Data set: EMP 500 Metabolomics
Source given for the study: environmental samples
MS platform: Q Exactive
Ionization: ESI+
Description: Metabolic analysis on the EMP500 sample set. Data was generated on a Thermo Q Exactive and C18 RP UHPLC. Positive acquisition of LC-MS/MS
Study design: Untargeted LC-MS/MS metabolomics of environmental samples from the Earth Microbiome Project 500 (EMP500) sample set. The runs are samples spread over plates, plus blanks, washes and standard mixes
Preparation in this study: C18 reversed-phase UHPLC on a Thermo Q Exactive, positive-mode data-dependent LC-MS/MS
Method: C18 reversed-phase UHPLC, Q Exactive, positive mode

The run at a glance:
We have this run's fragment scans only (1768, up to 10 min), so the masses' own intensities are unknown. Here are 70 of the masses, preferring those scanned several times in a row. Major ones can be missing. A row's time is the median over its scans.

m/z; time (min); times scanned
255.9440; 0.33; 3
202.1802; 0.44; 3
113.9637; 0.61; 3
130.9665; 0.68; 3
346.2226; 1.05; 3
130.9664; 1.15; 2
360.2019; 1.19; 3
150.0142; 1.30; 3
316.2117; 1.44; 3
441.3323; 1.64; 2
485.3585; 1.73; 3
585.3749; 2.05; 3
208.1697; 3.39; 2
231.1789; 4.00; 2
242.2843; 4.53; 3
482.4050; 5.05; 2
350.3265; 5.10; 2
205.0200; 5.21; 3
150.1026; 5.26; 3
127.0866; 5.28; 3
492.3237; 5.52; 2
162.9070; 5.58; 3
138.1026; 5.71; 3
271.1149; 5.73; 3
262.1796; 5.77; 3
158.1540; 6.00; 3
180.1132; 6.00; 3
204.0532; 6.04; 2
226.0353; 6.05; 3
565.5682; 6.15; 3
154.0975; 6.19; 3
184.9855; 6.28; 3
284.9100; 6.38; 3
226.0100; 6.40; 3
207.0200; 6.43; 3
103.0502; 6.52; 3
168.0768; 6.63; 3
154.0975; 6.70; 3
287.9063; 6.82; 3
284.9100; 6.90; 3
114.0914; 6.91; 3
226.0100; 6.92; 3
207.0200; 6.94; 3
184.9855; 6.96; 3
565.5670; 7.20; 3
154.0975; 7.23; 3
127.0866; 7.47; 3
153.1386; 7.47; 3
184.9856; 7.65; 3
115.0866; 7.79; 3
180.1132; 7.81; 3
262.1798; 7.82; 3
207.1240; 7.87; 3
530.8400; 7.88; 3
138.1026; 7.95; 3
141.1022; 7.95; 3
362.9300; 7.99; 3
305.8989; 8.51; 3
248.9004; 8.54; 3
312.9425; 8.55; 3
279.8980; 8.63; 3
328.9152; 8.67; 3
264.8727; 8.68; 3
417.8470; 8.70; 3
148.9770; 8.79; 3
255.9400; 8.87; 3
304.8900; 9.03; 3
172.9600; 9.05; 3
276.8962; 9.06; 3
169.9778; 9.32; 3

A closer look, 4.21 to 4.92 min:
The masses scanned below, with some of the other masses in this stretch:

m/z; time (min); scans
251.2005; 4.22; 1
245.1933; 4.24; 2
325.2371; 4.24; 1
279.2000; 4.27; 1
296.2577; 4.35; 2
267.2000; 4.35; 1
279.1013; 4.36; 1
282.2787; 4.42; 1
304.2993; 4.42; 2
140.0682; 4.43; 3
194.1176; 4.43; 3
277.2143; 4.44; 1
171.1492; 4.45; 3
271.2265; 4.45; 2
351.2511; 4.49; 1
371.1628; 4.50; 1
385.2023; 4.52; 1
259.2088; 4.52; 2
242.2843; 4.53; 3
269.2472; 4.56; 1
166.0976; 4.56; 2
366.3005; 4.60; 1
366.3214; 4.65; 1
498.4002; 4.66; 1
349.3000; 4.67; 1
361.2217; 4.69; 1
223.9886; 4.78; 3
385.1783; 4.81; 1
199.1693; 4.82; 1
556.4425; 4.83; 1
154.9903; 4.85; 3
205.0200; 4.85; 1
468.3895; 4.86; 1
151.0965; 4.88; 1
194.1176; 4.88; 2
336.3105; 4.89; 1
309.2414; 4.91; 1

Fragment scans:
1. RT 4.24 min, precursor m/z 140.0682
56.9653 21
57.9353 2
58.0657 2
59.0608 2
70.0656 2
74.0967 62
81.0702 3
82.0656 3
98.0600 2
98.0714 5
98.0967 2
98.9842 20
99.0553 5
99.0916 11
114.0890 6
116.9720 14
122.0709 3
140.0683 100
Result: Small ions: 99.0553 C4H7N2O+. Formula: undetermined. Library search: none.

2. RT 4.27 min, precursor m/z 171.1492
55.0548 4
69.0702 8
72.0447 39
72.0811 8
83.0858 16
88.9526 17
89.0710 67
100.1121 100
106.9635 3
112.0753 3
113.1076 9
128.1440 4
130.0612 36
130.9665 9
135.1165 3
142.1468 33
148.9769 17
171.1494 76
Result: C9H19N2O+; most likely C9H18N2O as [M+H]+. No structure assigned.
Peak formulas, by exact mass:
- 55.0548 = C4H7+
- 69.0702 = C5H9+
- 72.0447 = C3H6NO+
- 72.0811 = C4H10N+
- 83.0858 = C6H11+
- 89.0710 = C3H9N2O+
- 100.1121 = C6H14N+
- 113.1076 = C6H13N2+
- 171.1494 = precursor

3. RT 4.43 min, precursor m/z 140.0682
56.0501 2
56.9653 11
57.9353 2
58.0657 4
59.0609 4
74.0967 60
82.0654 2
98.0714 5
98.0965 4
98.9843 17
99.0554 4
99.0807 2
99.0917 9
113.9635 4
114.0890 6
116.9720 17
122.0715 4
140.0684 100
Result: Small ions: 99.0554 C4H7N2O+, 58.0657 C3H8N+. Formula: undetermined. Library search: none.

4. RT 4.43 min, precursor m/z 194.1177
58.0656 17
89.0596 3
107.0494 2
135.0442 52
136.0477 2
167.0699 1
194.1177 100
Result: C11H16NO2+; most likely C11H16NO2 as [M]+. No structure assigned.
Peak formulas, by exact mass:
- 58.0656 = C3H8N+
- 107.0494 = C7H7O+
- 135.0442 = C8H7O2+
- 194.1177 = precursor
Chance of each structure for C11H16NO2 [M]+:
- (4-carboxyphenyl)methyl-trimethylazanium, C[N+](C)(C)Cc1ccc(C(=O)O)cc1: 0.57
- (3-carboxyphenyl)methyl-trimethylazanium, C[N+](C)(C)Cc1cccc(C(=O)O)c1: 0.06
- other: 0.37

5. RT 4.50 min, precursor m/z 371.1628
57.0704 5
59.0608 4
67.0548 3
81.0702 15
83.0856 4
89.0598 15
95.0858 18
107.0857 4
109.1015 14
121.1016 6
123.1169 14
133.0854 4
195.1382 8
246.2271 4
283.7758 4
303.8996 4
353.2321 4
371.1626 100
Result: Small ions: 123.1169 C9H15+, 121.1016 C9H13+, 109.1015 C8H13+, 107.0857 C8H11+, 95.0858 C7H11+, 89.0598 C4H9O2+, 83.0856 C6H11+, 81.0702 C6H9+, 67.0548 C5H7+, 59.0608 C2H7N2+, 57.0704 C4H9+. Often a marker: 89.0598 (polyethylene glycol unit); isomers are possible. Tentative formulas, best first: C20H23N2O5+ 0.09. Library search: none.

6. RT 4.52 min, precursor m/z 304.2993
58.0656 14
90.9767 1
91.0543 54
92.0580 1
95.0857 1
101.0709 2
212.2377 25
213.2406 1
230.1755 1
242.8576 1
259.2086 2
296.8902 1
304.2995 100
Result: Tentatively Benzododecinium, CCCCCCCCCCCC[N+](C)(C)Cc1ccccc1 or a related isomer (C21H38N, [M]+). Class: Benzene and substituted derivatives.
Peak formulas, by exact mass:
- 58.0656 = C3H8N+
- 91.0543 = C7H7+
- 212.2377 = C14H30N+
- 304.2995 = precursor

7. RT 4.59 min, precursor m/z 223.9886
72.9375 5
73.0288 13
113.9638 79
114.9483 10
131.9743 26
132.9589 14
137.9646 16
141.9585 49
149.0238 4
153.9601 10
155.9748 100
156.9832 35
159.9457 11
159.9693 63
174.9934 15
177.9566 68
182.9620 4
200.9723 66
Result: Reads as inorganic or metal-containing ion.

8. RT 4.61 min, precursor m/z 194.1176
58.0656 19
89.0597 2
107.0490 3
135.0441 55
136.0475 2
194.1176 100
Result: C11H16NO2+; most likely C11H16NO2 as [M]+. No structure assigned.
Peak formulas, by exact mass:
- 58.0656 = C3H8N+
- 107.0490 = C7H7O+
- 135.0441 = C8H7O2+
- 194.1176 = precursor
Chance of each structure for C11H16NO2 [M]+:
- (4-carboxyphenyl)methyl-trimethylazanium, C[N+](C)(C)Cc1ccc(C(=O)O)cc1: 0.57
- (3-carboxyphenyl)methyl-trimethylazanium, C[N+](C)(C)Cc1cccc(C(=O)O)c1: 0.06
- other: 0.37

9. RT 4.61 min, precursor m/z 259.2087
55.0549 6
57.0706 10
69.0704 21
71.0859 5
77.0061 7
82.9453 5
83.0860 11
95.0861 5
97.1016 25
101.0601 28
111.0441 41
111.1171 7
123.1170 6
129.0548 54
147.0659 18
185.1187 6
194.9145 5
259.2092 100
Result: Small ions: 111.1171 C8H15+, 97.1016 C7H13+, 83.0860 C6H11+, 71.0859 C5H11+, 69.0704 C5H9+, 57.0706 C4H9+, 55.0549 C4H7+. Formula: undetermined. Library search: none.

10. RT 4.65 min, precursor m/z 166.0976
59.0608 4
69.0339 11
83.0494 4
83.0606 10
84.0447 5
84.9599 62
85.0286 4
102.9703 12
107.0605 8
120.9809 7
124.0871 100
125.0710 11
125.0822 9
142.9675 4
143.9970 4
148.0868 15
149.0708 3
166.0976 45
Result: C8H12N3O+; most likely C8H11N3O as [M+H]+. No structure assigned.
Peak formulas, by exact mass:
- 59.0608 = C2H7N2+
- 69.0339 = C4H5O+
- 83.0494 = C5H7O+
- 83.0606 = C4H7N2+
- 84.0447 = C4H6NO+
- 107.0605 = C6H7N2+
- 124.0871 = C6H10N3+
- 125.0710 = C6H9N2O+
- 148.0868 = C8H10N3+
- 166.0976 = precursor

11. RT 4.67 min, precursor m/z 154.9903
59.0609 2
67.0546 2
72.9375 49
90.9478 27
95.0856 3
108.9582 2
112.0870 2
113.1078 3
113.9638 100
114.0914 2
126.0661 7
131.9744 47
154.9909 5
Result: Reads as inorganic or metal-containing ion.

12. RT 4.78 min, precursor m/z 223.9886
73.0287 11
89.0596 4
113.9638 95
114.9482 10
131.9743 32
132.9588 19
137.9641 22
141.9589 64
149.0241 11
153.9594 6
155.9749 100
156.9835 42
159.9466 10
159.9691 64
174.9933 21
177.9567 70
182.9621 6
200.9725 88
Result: Reads as inorganic or metal-containing ion.

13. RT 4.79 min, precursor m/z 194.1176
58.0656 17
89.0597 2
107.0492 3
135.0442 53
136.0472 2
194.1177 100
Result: C11H16NO2+; most likely C11H16NO2 as [M]+. No structure assigned.
Peak formulas, by exact mass:
- 58.0656 = C3H8N+
- 107.0492 = C7H7O+
- 135.0442 = C8H7O2+
- 194.1177 = precursor
Chance of each structure for C11H16NO2 [M]+:
- (4-carboxyphenyl)methyl-trimethylazanium, C[N+](C)(C)Cc1ccc(C(=O)O)cc1: 0.57
- (3-carboxyphenyl)methyl-trimethylazanium, C[N+](C)(C)Cc1cccc(C(=O)O)c1: 0.06
- other: 0.37

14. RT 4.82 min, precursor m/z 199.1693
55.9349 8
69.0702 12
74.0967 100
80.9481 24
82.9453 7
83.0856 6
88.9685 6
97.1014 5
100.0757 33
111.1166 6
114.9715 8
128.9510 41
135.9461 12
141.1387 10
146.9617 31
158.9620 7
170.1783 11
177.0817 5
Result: C12H23O2+; most likely C12H22O2 as [M+H]+. No structure assigned. Some main peaks are unassigned, so the spectrum may be mixed.

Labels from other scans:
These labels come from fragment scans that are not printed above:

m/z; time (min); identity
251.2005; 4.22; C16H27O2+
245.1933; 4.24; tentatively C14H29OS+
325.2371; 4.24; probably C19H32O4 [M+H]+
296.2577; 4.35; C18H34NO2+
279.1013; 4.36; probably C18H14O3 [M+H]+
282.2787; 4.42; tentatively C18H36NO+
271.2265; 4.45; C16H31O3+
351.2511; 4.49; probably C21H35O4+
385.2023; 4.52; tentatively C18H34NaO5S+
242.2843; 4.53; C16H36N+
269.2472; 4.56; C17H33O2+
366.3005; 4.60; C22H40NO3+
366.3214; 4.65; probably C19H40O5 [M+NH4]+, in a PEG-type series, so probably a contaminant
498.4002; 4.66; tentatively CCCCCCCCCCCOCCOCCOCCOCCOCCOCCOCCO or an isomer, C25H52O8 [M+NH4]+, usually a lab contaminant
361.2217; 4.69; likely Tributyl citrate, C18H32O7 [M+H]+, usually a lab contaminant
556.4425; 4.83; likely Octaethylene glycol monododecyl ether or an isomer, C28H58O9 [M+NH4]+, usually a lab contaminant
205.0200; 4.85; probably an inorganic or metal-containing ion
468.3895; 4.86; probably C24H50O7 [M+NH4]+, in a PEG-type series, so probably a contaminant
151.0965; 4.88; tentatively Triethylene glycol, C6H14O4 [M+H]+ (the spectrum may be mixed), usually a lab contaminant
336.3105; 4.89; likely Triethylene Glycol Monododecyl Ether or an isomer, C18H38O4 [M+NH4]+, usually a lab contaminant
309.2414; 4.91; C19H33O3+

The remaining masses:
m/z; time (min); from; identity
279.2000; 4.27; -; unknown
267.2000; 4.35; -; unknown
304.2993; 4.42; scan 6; tentatively Benzododecinium or an isomer, C21H38N [M]+, usually a lab contaminant
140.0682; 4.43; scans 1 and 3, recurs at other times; unknown (perhaps background, or a peak's tail)
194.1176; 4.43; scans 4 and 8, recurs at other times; probably C11H16NO2 [M]+ (perhaps background, or a peak's tail)
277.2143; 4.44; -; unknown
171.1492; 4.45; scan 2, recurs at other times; probably C9H18N2O [M+H]+ (perhaps background, or a peak's tail)
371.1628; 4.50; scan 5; unknown
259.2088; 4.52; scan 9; unknown
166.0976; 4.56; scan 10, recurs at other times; probably C8H11N3O [M+H]+ (perhaps background, or a peak's tail)
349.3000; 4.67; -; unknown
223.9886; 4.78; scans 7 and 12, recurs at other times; probably an inorganic or metal-containing ion (perhaps background, or a peak's tail)
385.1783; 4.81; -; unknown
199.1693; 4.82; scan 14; probably C12H22O2 [M+H]+ (the spectrum may be mixed)
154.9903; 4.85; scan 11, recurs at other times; probably an inorganic or metal-containing ion (perhaps background, or a peak's tail)
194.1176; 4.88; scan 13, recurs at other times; probably C11H16NO2 [M]+ (perhaps background, or a peak's tail)